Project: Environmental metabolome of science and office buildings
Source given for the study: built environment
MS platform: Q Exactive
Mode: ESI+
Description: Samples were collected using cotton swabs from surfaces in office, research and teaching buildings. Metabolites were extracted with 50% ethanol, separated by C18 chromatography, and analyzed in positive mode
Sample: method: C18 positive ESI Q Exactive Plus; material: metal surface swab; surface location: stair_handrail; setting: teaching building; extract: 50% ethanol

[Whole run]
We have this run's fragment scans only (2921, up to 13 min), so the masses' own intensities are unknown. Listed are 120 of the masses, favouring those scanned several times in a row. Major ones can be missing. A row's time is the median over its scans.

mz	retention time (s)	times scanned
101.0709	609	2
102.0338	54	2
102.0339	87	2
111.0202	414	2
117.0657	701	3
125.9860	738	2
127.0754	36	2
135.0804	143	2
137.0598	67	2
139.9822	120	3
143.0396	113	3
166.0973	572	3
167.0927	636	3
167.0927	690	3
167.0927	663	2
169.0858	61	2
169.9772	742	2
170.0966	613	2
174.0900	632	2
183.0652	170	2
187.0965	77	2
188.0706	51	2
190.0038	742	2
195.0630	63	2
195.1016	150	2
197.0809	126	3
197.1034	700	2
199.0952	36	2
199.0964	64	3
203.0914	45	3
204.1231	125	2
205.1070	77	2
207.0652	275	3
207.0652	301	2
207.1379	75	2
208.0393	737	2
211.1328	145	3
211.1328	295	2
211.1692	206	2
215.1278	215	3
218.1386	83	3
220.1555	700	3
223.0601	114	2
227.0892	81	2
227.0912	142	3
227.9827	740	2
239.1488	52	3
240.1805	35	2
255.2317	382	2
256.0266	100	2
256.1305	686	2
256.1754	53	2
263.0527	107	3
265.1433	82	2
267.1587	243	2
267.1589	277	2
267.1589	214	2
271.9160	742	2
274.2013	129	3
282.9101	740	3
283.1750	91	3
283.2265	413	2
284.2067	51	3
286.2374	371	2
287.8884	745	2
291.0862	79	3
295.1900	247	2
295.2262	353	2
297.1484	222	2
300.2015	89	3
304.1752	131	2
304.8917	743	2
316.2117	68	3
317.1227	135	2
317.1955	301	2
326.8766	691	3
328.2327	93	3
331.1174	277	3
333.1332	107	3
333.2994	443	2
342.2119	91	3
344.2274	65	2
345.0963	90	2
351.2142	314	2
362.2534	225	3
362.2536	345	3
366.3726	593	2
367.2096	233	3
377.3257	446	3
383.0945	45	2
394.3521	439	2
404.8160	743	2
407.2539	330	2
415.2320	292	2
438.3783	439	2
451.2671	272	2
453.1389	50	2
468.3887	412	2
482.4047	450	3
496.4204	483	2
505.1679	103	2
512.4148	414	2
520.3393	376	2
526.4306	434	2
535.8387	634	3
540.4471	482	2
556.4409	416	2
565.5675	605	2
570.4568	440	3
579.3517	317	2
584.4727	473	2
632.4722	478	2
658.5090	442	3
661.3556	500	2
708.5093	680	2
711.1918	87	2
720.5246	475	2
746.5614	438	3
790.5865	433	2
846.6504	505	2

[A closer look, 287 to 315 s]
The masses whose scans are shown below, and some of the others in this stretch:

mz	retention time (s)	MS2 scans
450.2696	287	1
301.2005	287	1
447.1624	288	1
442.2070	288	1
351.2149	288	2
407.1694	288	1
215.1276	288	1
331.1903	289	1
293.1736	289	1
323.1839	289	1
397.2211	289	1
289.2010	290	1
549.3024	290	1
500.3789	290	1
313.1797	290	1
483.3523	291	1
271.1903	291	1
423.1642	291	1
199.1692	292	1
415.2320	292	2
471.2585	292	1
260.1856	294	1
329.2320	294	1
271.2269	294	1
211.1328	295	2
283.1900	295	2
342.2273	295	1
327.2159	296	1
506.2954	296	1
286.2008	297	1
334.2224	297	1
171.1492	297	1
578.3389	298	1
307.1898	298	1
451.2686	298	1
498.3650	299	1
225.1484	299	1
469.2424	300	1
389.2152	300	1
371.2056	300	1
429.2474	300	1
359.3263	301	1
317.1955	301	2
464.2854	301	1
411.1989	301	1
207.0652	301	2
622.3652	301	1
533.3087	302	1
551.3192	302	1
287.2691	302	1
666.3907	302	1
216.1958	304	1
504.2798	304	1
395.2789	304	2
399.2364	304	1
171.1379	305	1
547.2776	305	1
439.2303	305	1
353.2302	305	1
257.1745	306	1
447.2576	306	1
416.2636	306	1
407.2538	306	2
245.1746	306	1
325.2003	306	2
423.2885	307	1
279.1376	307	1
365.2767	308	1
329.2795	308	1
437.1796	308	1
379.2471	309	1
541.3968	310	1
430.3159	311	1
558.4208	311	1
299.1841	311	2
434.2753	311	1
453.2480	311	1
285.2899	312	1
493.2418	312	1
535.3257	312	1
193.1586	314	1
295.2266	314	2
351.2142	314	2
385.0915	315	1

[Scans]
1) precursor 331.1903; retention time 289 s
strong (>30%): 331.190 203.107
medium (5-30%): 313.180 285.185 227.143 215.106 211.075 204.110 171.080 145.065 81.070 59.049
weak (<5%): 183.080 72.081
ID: Tentatively 15-Hydroxy-7-oxodehydroabietic acid, CC(C)(O)c1ccc2c(c1)C(=O)CC1C(C)(C(=O)O)CCCC21C or a related isomer (C20H26O4, [M+H]+).
Structure candidates for C20H26O4 [M+H]+, most likely first: 15-Hydroxy-7-oxodehydroabietic acid, CC(C)(O)c1ccc2c(c1)C(=O)CC1C(C)(C(=O)O)CCCC21C (0.39) | none of these (0.61)
Assigned peaks: 331.190 precursor | 313.180 C20H25O3+ loss of H2O | 285.185 C19H25O2+ loss of CH2O2 | 227.143 C16H19O+ | 215.106 C14H15O2+ | 203.107 C13H15O2+ | 183.080 C13H11O+ | 171.080 C12H11O+ | 145.065 C10H9O+ | 81.070 C6H9+ | 59.049 C3H7O+

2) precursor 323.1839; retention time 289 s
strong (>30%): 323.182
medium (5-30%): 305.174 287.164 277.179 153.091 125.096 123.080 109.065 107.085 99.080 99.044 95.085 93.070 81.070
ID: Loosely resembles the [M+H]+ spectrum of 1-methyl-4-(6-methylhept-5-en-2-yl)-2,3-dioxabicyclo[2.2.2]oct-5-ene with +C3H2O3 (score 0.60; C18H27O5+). Tentative formulas, best first: C18H27O5+, score 0.89. Under C18H27O5+: assigned product ions: 305.174 C18H25O4+, 287.164 C18H23O3+, 277.179 C17H25O3+, 153.091 C9H13O2+, 125.096 C8H13O+, 123.080 C8H11O+, 109.065 C7H9O+, 107.085 C8H11+, 99.080 C6H11O+, 99.044 C5H7O2+, 95.085 C7H11+, 93.070 C7H9+, 81.070 C6H9+. Mass differences fit H2O to 305.174, 2 H2O to 287.164, CH2O2 to 277.179.

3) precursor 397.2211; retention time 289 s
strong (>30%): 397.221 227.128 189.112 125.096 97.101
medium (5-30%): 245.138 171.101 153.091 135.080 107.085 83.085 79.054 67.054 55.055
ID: Tentative composition C21H33O7+. This ion alone may not settle the call.
Assigned peaks: 397.221 precursor | 245.138 C12H21O5+ | 227.128 C12H19O4+ | 189.112 C9H17O4+ | 171.101 C9H15O3+ | 153.091 C9H13O2+ | 135.080 C9H11O+ | 125.096 C8H13O+ | 107.085 C8H11+ | 97.101 C7H13+ | 83.085 C6H11+ | 79.054 C6H7+ | 67.054 C5H7+ | 55.055 C4H7+

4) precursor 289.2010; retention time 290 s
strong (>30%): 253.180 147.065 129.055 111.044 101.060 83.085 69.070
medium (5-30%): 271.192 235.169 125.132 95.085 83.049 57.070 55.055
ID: Likely formula C15H28O5 ([M+H]+, ion C15H29O5+).
Structure candidates for C15H28O5 [M+H]+, most likely first: 6-(9-hydroxynonoxy)-6-oxohexanoic acid, O=C(O)CCCCC(=O)OCCCCCCCCCO (0.25) | none of these (0.75)
Assigned peaks: 253.180 C15H25O3+ loss of 2 H2O | 235.169 C15H23O2+ loss of 3 H2O | 147.065 C6H11O4+ | 129.055 C6H9O3+ | 125.132 C9H17+ | 111.044 C6H7O2+ | 101.060 C5H9O2+ | 95.085 C7H11+ | 83.085 C6H11+ | 83.049 C5H7O+ | 69.070 C5H9+ | 57.070 C4H9+ | 55.055 C4H7+

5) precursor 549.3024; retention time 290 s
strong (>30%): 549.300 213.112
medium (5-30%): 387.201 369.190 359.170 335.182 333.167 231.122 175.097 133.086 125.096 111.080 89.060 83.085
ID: Tentative formulas, best first: C28H46NaO9+, score 0.33. Low-mass fragments fit 133.086 C6H13O3+, 125.096 C8H13O+, 111.080 C7H11O+, 89.060 C4H9O2+, 83.085 C6H11+. Often a marker: 133.086 (polyethylene glycol unit), 89.060 (polyethylene glycol unit); isomers are possible.

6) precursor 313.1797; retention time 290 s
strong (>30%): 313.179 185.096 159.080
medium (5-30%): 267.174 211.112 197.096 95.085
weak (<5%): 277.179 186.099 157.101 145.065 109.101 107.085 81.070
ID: Comes out with scan 1, and together they fit one molecule, C20H26O4, as [M+H]+ there and [M+H-H2O]+ here. That would make the ion C20H25O3+.
Assigned peaks: 313.179 precursor | 267.174 C19H23O+ loss of CH2O2 | 211.112 C15H15O+ | 197.096 C14H13O+ | 185.096 C13H13O+ | 159.080 C11H11O+ | 157.101 C12H13+ | 145.065 C10H9O+ | 109.101 C8H13+ | 107.085 C8H11+ | 95.085 C7H11+ | 81.070 C6H9+

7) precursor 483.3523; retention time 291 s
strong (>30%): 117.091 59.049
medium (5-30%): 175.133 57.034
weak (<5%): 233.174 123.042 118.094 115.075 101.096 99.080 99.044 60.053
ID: Neutral formula C24H50O9 ([M+H]+); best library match PPG (8), SMILES CC(O)COC(C)COC(C)COC(C)COC(C)COC(C)COC(C)COC(C)CO. (Organooxygen compounds).
Assigned peaks: 233.174 C12H25O4+ | 175.133 C9H19O3+ | 117.091 C6H13O2+ | 115.075 C6H11O2+ | 101.096 C6H13O+ | 99.080 C6H11O+ | 59.049 C3H7O+ | 57.034 C3H5O+

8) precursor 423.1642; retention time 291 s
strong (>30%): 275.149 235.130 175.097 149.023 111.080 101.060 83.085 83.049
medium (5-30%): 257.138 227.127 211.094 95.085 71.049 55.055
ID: Tentative composition C21H27O9+.
Assigned peaks: 275.149 C13H23O6+ | 257.138 C13H21O5+ | 227.127 C12H19O4+ | 175.097 C8H15O4+ | 149.023 C8H5O3+ | 111.080 C7H11O+ | 101.060 C5H9O2+ | 95.085 C7H11+ | 83.085 C6H11+ | 83.049 C5H7O+ | 71.049 C4H7O+ | 55.055 C4H7+

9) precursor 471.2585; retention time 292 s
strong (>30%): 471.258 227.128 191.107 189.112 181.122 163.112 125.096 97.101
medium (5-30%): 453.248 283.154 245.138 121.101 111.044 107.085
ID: The ion is C24H39O9+.
Assigned peaks: 471.258 precursor | 453.248 C24H37O8+ loss of H2O | 283.154 C15H23O5+ | 245.138 C12H21O5+ | 227.128 C12H19O4+ | 191.107 C12H15O2+ | 189.112 C9H17O4+ | 181.122 C11H17O2+ | 163.112 C11H15O+ | 125.096 C8H13O+ | 121.101 C9H13+ | 111.044 C6H7O2+ | 107.085 C8H11+ | 97.101 C7H13+

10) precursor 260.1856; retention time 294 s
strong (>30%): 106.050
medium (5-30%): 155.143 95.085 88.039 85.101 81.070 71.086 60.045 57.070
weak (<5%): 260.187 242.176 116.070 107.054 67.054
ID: C13H25NO4, seen as [M+H]+. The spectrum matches Ser-C10:0, CCCCCCCCCC(=O)NC(CO)C(=O)O (MSI level 2).
Assigned peaks: 260.187 precursor | 242.176 C13H24NO3+ loss of H2O | 155.143 C10H19O+ from *C(=O)CCCCCCCCC | 106.050 C3H8NO3+ | 95.085 C7H11+ | 88.039 C3H6NO2+ | 85.101 C6H13+ from *CCCCCC | 81.070 C6H9+ | 71.086 C5H11+ from *CCCCC | 67.054 C5H7+ | 60.045 C2H6NO+ | 57.070 C4H9+ from *CCCC

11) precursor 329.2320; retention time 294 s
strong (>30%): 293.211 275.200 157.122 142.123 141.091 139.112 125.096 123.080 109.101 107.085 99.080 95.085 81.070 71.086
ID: Likely formula C18H32O5 ([M+H]+, ion C18H33O5+).
Assigned peaks: 293.211 C18H29O3+ loss of 2 H2O | 275.200 C18H27O2+ loss of 3 H2O | 157.122 C9H17O2+ | 141.091 C8H13O2+ | 139.112 C9H15O+ | 125.096 C8H13O+ | 123.080 C8H11O+ | 109.101 C8H13+ | 107.085 C8H11+ | 99.080 C6H11O+ | 95.085 C7H11+ | 81.070 C6H9+ | 71.086 C5H11+

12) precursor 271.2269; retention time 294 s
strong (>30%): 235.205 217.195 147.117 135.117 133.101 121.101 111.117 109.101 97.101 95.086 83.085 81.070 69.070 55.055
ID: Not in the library, but it fragments like 16-hydroxypalmitic acid (O=C(O)CCCCCCCCCCCCCCCO) offset by -2.0157 = -H2. (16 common, 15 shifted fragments) Likely C16H30O3, observed as [M+H]+. Reads as two fewer hydrogens (one more ring or double bond). The formula is firmer than the structure.
Assigned peaks: 235.205 C16H27O+ loss of 2 H2O | 217.195 C16H25+ loss of 3 H2O | 147.117 C11H15+ | 135.117 C10H15+ | 133.101 C10H13+ | 121.101 C9H13+ | 111.117 C8H15+ | 109.101 C8H13+ | 97.101 C7H13+ | 95.086 C7H11+ | 83.085 C6H11+ | 81.070 C6H9+ | 69.070 C5H9+ | 55.055 C4H7+

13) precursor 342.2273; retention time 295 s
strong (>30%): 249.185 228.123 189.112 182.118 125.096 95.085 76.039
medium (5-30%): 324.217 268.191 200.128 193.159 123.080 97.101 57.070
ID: Tentatively the lipid FA 16:2;O2 amide of glycine (C18H31NO5, [M+H]+).
Assigned peaks: 324.217 C18H30NO4+ loss of H2O | 268.191 C15H26NO3+ loss of C3H6O2 | 249.185 C16H25O2+ loss of C2H7NO3 | 228.123 C11H18NO4+ | 200.128 C10H18NO3+ | 193.159 C13H21O+ | 189.112 C9H17O4+ | 182.118 C10H16NO2+ | 125.096 C8H13O+ | 123.080 C8H11O+ | 97.101 C7H13+ | 95.085 C7H11+ | 76.039 C2H6NO2+ | 57.070 C4H9+

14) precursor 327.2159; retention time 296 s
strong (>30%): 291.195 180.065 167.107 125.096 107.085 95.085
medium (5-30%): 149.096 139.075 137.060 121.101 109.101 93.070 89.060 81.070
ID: The ion is C18H31O5+.
Assigned peaks: 291.195 C18H27O3+ loss of 2 H2O | 167.107 C10H15O2+ | 149.096 C10H13O+ | 139.075 C8H11O2+ | 137.060 C8H9O2+ | 125.096 C8H13O+ | 121.101 C9H13+ | 109.101 C8H13+ | 107.085 C8H11+ | 95.085 C7H11+ | 93.070 C7H9+ | 81.070 C6H9+

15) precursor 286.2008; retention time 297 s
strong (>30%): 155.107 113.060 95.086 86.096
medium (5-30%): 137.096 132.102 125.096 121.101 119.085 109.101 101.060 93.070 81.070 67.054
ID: The ion is C15H28NO4+.
Assigned peaks: 155.107 C9H15O2+ | 137.096 C9H13O+ | 132.102 C6H14NO2+ | 125.096 C8H13O+ | 121.101 C9H13+ | 119.085 C9H11+ | 113.060 C6H9O2+ | 109.101 C8H13+ | 101.060 C5H9O2+ | 95.086 C7H11+ | 93.070 C7H9+ | 86.096 C5H12N+ | 81.070 C6H9+ | 67.054 C5H7+

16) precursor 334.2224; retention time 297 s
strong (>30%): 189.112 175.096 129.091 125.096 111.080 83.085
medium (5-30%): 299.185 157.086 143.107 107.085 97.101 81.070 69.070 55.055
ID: The ion is C16H32NO6+.
Assigned peaks: 299.185 C16H27O5+ loss of H2O + NH3 | 189.112 C9H17O4+ | 175.096 C8H15O4+ | 157.086 C8H13O3+ | 143.107 C8H15O2+ | 129.091 C7H13O2+ | 125.096 C8H13O+ | 111.080 C7H11O+ | 107.085 C8H11+ | 97.101 C7H13+ | 83.085 C6H11+ | 81.070 C6H9+ | 69.070 C5H9+ | 55.055 C4H7+

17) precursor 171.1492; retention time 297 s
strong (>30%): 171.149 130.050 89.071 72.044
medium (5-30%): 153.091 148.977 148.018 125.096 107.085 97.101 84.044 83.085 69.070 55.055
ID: Likely formula C9H18N2O ([M+H]+, ion C9H19N2O+).
Structure candidates for C9H18N2O [M+H]+, most likely first: 3-Cyclohexyl-1,1-dimethylurea, CN(C)C(=O)NC1CCCCC1 (0.14) | none of these (0.86)
Assigned peaks: 171.149 precursor | 125.096 C8H13O+ loss of CH6N2 | 107.085 C8H11+ | 97.101 C7H13+ loss of C2H6N2O | 89.071 C3H9N2O+ loss of C6H10 | 84.044 C4H6NO+ loss of C5H13N | 83.085 C6H11+ loss of C3H8N2O | 72.044 C3H6NO+ loss of C6H13N | 69.070 C5H9+ | 55.055 C4H7+

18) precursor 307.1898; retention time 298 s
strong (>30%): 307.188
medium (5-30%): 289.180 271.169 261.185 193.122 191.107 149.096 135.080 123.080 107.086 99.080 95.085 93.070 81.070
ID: The ion is C18H27O4+.
Assigned peaks: 307.188 precursor | 289.180 C18H25O3+ loss of H2O | 271.169 C18H23O2+ loss of 2 H2O | 261.185 C17H25O2+ loss of CH2O2 | 193.122 C12H17O2+ | 191.107 C12H15O2+ | 149.096 C10H13O+ | 135.080 C9H11O+ | 123.080 C8H11O+ | 107.086 C8H11+ | 99.080 C6H11O+ | 95.085 C7H11+ | 93.070 C7H9+ | 81.070 C6H9+

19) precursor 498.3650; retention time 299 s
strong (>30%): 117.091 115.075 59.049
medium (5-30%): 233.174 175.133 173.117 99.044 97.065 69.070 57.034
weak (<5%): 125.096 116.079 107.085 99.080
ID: Likely formula C24H48O9 ([M+NH4]+, ion C24H52NO9+). Likely class: Organooxygen compounds.
Assigned peaks: 233.174 C12H25O4+ | 175.133 C9H19O3+ | 173.117 C9H17O3+ | 125.096 C8H13O+ | 117.091 C6H13O2+ | 115.075 C6H11O2+ | 99.080 C6H11O+ | 99.044 C5H7O2+ | 97.065 C6H9O+ | 69.070 C5H9+ | 59.049 C3H7O+ | 57.034 C3H5O+

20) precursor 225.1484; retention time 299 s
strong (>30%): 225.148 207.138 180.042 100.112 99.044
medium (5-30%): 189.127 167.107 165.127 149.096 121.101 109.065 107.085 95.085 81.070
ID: Likely formula C13H20O3 ([M+H]+, ion C13H21O3+).
Assigned peaks: 225.148 precursor | 207.138 C13H19O2+ loss of H2O | 189.127 C13H17O+ loss of 2 H2O | 167.107 C10H15O2+ loss of C3H6O | 165.127 C11H17O+ loss of C2H4O2 | 149.096 C10H13O+ loss of C3H8O2 | 121.101 C9H13+ | 109.065 C7H9O+ | 107.085 C8H11+ | 99.044 C5H7O2+ | 95.085 C7H11+ | 81.070 C6H9+

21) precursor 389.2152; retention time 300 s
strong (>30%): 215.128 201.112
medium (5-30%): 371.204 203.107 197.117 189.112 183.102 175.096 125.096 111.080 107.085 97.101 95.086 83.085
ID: Tentative formulas, best first: C18H30N4NaO4+, score 0.16. Mass differences fit H2O to 371.204. Low-mass fragments fit 125.096 C8H13O+, 111.080 C7H11O+, 107.085 C8H11+, 97.101 C7H13+, 95.086 C7H11+, 83.085 C6H11+.

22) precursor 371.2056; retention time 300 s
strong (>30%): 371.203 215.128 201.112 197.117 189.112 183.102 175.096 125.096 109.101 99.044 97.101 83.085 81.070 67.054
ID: Tentative composition C19H31O7+.
Assigned peaks: 371.203 precursor | 215.128 C11H19O4+ | 201.112 C10H17O4+ | 197.117 C11H17O3+ | 189.112 C9H17O4+ | 183.102 C10H15O3+ | 175.096 C8H15O4+ | 125.096 C8H13O+ | 109.101 C8H13+ | 99.044 C5H7O2+ | 97.101 C7H13+ | 83.085 C6H11+ | 81.070 C6H9+ | 67.054 C5H7+

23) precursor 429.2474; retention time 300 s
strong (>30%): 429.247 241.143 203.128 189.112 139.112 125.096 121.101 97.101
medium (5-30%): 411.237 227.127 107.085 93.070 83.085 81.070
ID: The ion is C22H37O8+.
Assigned peaks: 429.247 precursor | 411.237 C22H35O7+ loss of H2O | 241.143 C13H21O4+ | 227.127 C12H19O4+ | 203.128 C10H19O4+ | 189.112 C9H17O4+ | 139.112 C9H15O+ | 125.096 C8H13O+ | 121.101 C9H13+ | 107.085 C8H11+ | 97.101 C7H13+ | 93.070 C7H9+ | 83.085 C6H11+ | 81.070 C6H9+

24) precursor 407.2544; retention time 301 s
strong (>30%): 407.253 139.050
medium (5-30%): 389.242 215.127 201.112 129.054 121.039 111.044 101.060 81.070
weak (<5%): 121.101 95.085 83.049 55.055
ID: Likely formula C22H34N2O5 ([M+H]+, ion C22H35N2O5+). A better scan would help confirm this.
Structure candidates for C22H34N2O5 [M+H]+, most likely first: O=C(O)CCCCCCCCCCCCCCC(=O)Nc1ncccc1C(=O)O (in silico) (0.13) | none of these (0.87)
Assigned peaks: 407.253 precursor | 215.127 C11H19O4+ | 201.112 C10H17O4+ | 139.050 C6H7N2O2+ | 129.054 C6H9O3+ | 121.101 C9H13+ | 121.039 C6H5N2O+ | 111.044 C6H7O2+ | 101.060 C5H9O2+ | 95.085 C7H11+ | 83.049 C5H7O+ | 81.070 C6H9+ | 55.055 C4H7+

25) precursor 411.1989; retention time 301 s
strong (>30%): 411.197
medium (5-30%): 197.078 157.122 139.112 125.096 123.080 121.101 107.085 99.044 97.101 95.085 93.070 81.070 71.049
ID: Tentative composition C19H32NaO8+. The call may need more than this one scan.
Assigned peaks: 411.197 precursor | 197.078 C8H14NaO4+ | 157.122 C9H17O2+ | 139.112 C9H15O+ | 125.096 C8H13O+ | 123.080 C8H11O+ | 121.101 C9H13+ | 107.085 C8H11+ | 99.044 C5H7O2+ | 97.101 C7H13+ | 95.085 C7H11+ | 93.070 C7H9+ | 81.070 C6H9+ | 71.049 C4H7O+

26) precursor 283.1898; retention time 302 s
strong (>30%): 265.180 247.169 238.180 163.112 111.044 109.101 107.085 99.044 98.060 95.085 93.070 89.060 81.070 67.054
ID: The ion is C16H27O4+.
Assigned peaks: 265.180 C16H25O3+ loss of H2O | 247.169 C16H23O2+ loss of 2 H2O | 163.112 C11H15O+ | 111.044 C6H7O2+ | 109.101 C8H13+ | 107.085 C8H11+ | 99.044 C5H7O2+ | 95.085 C7H11+ | 93.070 C7H9+ | 81.070 C6H9+ | 67.054 C5H7+

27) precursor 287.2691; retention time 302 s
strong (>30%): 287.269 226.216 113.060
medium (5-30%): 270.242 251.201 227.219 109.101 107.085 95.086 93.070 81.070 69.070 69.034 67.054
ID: Likely formula C16H34N2O2 ([M+H]+, ion C16H35N2O2+).
Assigned peaks: 287.269 precursor | 270.242 C16H32NO2+ loss of NH3 | 226.216 C14H28NO+ loss of C2H7NO | 113.060 C6H9O2+ | 109.101 C8H13+ | 107.085 C8H11+ | 95.086 C7H11+ | 93.070 C7H9+ | 81.070 C6H9+ | 69.070 C5H9+ | 69.034 C4H5O+ | 67.054 C5H7+

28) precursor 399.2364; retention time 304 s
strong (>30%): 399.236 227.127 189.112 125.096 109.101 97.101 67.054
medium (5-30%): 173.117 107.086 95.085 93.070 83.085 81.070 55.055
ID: Likely formula C21H34O7 ([M+H]+, ion C21H35O7+).
Assigned peaks: 399.236 precursor | 227.127 C12H19O4+ | 189.112 C9H17O4+ | 173.117 C9H17O3+ | 125.096 C8H13O+ | 109.101 C8H13+ | 107.086 C8H11+ | 97.101 C7H13+ | 95.085 C7H11+ | 93.070 C7H9+ | 83.085 C6H11+ | 81.070 C6H9+ | 67.054 C5H7+ | 55.055 C4H7+

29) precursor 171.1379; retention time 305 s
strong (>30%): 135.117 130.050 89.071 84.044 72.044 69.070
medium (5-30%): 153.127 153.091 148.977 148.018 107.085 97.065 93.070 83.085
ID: Likely formula C10H18O2 ([M+H]+, ion C10H19O2+).

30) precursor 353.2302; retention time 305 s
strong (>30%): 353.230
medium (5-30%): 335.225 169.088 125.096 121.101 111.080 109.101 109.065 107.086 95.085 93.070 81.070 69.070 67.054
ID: Tentative composition C18H34NaO5+. This ion alone may not settle the call.
Assigned peaks: 353.230 precursor | 125.096 C8H13O+ | 121.101 C9H13+ | 111.080 C7H11O+ | 109.101 C8H13+ | 109.065 C7H9O+ | 107.086 C8H11+ | 95.085 C7H11+ | 93.070 C7H9+ | 81.070 C6H9+ | 69.070 C5H9+ | 67.054 C5H7+

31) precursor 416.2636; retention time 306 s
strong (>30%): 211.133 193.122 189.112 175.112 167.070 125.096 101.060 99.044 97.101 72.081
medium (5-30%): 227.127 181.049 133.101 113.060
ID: Elutes with scan 28, and together they fit one molecule, C21H34O7, as [M+H]+ there and [M+NH4]+ here. That would make the ion C21H38NO7+.
Assigned peaks: 227.127 C12H19O4+ | 211.133 C12H19O3+ | 193.122 C12H17O2+ | 189.112 C9H17O4+ | 181.049 C9H9O4+ | 175.112 C12H15O+ | 167.070 C9H11O3+ | 133.101 C10H13+ | 125.096 C8H13O+ | 113.060 C6H9O2+ | 101.060 C5H9O2+ | 99.044 C5H7O2+ | 97.101 C7H13+

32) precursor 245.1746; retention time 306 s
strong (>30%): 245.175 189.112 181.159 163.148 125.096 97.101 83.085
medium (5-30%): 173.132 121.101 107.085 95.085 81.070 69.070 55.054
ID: Mass differences fit C4H8 to 189.112, CH2O2 + H2O to 181.159. Low-mass fragments fit 125.096 C8H13O+, 97.101 C7H13+, 95.085 C7H11+, 83.085 C6H11+, 81.070 C6H9+, 69.070 C5H9+, 55.054 C4H7+.

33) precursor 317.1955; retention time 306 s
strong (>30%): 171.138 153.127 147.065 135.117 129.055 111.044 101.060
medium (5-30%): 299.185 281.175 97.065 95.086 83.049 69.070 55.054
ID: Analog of 3-hydroxydecanoyl glutamic acid (CCCCCCCC(O)CC(=O)NC(CCC(=O)O)C(=O)O); mass difference -0.9952, +CH -N. 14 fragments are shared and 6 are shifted. Likely C16H28O6, observed as [M+H]+. Treat the relationship as a lead only.
Assigned peaks: 299.185 C16H27O5+ loss of H2O | 281.175 C16H25O4+ loss of 2 H2O | 153.127 C10H17O+ | 147.065 C6H11O4+ | 135.117 C10H15+ | 129.055 C6H9O3+ | 101.060 C5H9O2+ | 97.065 C6H9O+ | 95.086 C7H11+ | 83.049 C5H7O+ | 69.070 C5H9+ | 55.054 C4H7+

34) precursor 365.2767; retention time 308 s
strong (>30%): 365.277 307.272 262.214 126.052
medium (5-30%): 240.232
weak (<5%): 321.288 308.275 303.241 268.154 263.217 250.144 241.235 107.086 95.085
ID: [M+Na]+ of C19H38N2O3: Lauramidopropyl betaine, CCCCCCCCCCCC(=O)NCCC[N+](C)(C)CC(=O)[O-], or an isomer much like it. Likely class: Carboxylic acids and derivatives.
Assigned peaks: 365.277 precursor | 307.272 C17H36N2NaO+ loss of C2H2O2 | 262.214 C15H29NNaO+ | 240.232 C15H30NO+ | 126.052 C4H9NNaO2+

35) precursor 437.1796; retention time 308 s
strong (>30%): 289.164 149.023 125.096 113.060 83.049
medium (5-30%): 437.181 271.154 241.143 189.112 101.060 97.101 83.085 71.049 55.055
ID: Tentative formulas, best first: C22H29O9+, score 0.72. The first would be C22H28O9 as [M+H]+. Under C22H29O9+: fragment formulas: 289.164 C14H25O6+, 271.154 C14H23O5+, 241.143 C13H21O4+, 189.112 C9H17O4+, 149.023 C8H5O3+, 125.096 C8H13O+, 113.060 C6H9O2+, 101.060 C5H9O2+, 97.101 C7H13+, 83.085 C6H11+, 83.049 C5H7O+, 71.049 C4H7O+, 55.055 C4H7+.

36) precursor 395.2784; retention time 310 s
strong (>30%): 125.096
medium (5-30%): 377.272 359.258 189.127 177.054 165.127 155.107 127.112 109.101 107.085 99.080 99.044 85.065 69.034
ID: The ion is C23H39O5+.
Assigned peaks: 359.258 C23H35O3+ loss of 2 H2O | 189.127 C13H17O+ | 177.054 C10H9O3+ | 165.127 C11H17O+ | 155.107 C9H15O2+ | 127.112 C8H15O+ | 125.096 C8H13O+ | 109.101 C8H13+ | 107.085 C8H11+ | 99.080 C6H11O+ | 99.044 C5H7O2+ | 85.065 C5H9O+ | 69.034 C4H5O+

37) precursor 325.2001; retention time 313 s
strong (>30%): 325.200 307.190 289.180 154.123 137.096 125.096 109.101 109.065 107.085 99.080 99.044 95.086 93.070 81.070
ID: Tentative composition C18H29O5+.
Structure candidates for C18H28O5 [M+H]+, most likely first: Hymeglusin, CC(=CC(=O)O)C=C(C)CC(C)CCCCC1OC(=O)C1CO (0.17) | none of these (0.83)
Assigned peaks: 325.200 precursor | 307.190 C18H27O4+ loss of H2O | 289.180 C18H25O3+ loss of 2 H2O | 137.096 C9H13O+ | 125.096 C8H13O+ | 109.101 C8H13+ | 109.065 C7H9O+ | 107.085 C8H11+ | 99.080 C6H11O+ | 99.044 C5H7O2+ | 95.086 C7H11+ | 93.070 C7H9+ | 81.070 C6H9+

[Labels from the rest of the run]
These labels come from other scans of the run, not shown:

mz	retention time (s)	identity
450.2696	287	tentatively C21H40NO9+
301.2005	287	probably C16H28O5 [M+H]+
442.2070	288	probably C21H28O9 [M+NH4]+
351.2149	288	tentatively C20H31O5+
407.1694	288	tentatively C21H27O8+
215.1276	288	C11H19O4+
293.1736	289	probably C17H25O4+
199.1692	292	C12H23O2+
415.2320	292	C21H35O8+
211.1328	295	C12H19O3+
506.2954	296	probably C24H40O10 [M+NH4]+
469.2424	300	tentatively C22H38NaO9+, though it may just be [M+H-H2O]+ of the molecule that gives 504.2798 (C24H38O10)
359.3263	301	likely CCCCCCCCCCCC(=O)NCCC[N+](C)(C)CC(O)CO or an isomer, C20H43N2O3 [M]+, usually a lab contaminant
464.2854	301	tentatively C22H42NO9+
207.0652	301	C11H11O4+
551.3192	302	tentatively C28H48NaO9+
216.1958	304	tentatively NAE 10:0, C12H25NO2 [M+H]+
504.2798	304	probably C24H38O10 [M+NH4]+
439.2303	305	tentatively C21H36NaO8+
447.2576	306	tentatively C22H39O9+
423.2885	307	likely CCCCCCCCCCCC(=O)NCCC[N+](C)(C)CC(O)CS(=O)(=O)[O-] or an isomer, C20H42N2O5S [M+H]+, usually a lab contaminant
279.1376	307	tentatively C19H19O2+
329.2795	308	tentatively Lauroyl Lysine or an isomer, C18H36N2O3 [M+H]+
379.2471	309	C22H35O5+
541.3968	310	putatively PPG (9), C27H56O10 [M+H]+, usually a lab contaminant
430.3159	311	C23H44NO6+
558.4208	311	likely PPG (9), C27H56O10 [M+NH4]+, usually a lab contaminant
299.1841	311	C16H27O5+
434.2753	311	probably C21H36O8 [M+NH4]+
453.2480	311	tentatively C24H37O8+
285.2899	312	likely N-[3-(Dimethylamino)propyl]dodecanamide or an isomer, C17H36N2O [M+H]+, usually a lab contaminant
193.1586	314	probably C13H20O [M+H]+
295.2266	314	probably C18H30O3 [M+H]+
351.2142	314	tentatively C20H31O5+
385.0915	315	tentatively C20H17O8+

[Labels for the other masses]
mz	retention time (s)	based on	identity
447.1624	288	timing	probably [M+Na]+ of the molecule that gives 442.2070 (C21H28O9)
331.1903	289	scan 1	tentatively 15-Hydroxy-7-oxodehydroabietic acid or an isomer, C20H26O4 [M+H]+
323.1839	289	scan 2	unassigned
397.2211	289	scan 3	tentatively C21H33O7+
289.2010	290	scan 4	probably C15H28O5 [M+H]+
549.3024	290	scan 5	unassigned
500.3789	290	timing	probably [M+NH4]+ of the molecule that gives 483.3523 (putatively PPG (8)), usually a lab contaminant
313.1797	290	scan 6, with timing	probably [M+H-H2O]+ of the molecule that gives 331.1903 (tentatively 15-Hydroxy-7-oxodehydroabietic acid or an isomer)
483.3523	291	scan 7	putatively PPG (8), C24H50O9 [M+H]+, usually a lab contaminant
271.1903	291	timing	probably [M+H-H2O]+ of the molecule that gives 289.2010 (C15H28O5)
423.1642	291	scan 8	tentatively C21H27O9+
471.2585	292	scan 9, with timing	probably [M+H-H2O]+ of the molecule that gives 506.2954 (C24H40O10)
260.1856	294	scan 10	putatively Ser-C10:0, C13H25NO4 [M+H]+
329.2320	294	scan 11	probably C18H32O5 [M+H]+
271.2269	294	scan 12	probably C16H30O3 [M+H]+
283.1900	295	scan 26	C16H27O4+
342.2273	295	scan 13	tentatively FA 16:2;O2 amide of glycine, C18H31NO5 [M+H]+
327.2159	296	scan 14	C18H31O5+
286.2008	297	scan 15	C15H28NO4+
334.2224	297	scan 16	C16H32NO6+
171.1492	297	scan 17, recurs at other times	probably C9H18N2O [M+H]+ (perhaps background, or a peak's tail)
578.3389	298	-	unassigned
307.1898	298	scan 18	C18H27O4+
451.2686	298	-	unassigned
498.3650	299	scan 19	probably C24H48O9 [M+NH4]+
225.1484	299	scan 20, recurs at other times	probably C13H20O3 [M+H]+ (perhaps background, or a peak's tail)
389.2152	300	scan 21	unassigned
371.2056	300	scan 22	tentatively C19H31O7+
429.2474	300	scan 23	C22H37O8+
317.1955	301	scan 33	probably C16H28O6 [M+H]+
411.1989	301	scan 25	tentatively C19H32NaO8+
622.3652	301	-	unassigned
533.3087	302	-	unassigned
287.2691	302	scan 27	probably C16H34N2O2 [M+H]+
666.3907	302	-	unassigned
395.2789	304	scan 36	C23H39O5+
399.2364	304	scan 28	probably C21H34O7 [M+H]+
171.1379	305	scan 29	probably C10H18O2 [M+H]+
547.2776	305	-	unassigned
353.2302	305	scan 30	tentatively C18H34NaO5+
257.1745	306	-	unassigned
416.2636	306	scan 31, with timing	probably [M+NH4]+ of the molecule that gives 399.2364 (C21H34O7)
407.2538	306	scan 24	probably C22H34N2O5 [M+H]+
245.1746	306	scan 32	unassigned
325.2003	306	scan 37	tentatively C18H29O5+
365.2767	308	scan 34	Lauramidopropyl betaine or an isomer, C19H38N2O3 [M+Na]+, usually a lab contaminant
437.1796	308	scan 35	unassigned
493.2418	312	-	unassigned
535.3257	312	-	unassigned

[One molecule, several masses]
- At 288 s, 2 masses probably come from one molecule, C21H28O9: 442.2070 [M+NH4]+ and 447.1624 [M+Na]+.
- At 289 s, 2 masses probably come from one molecule, tentatively 15-Hydroxy-7-oxodehydroabietic acid or an isomer (C20H26O4): 331.1903 [M+H]+ and 313.1797 [M+H-H2O]+.
- At 290 s, 2 masses probably come from one molecule, C15H28O5: 289.2010 [M+H]+ and 271.1903 [M+H-H2O]+.
- At 291 s, 2 masses probably come from one molecule, putatively PPG (8) (C24H50O9), usually a lab contaminant: 483.3523 [M+H]+ and 500.3789 [M+NH4]+.
- At 296 s, 2 masses probably come from one molecule, C24H40O10: 506.2954 [M+NH4]+ and 471.2585 [M+H-H2O]+.
- At 304 s, 2 masses probably come from one molecule, C21H34O7: 399.2364 [M+H]+ and 416.2636 [M+NH4]+.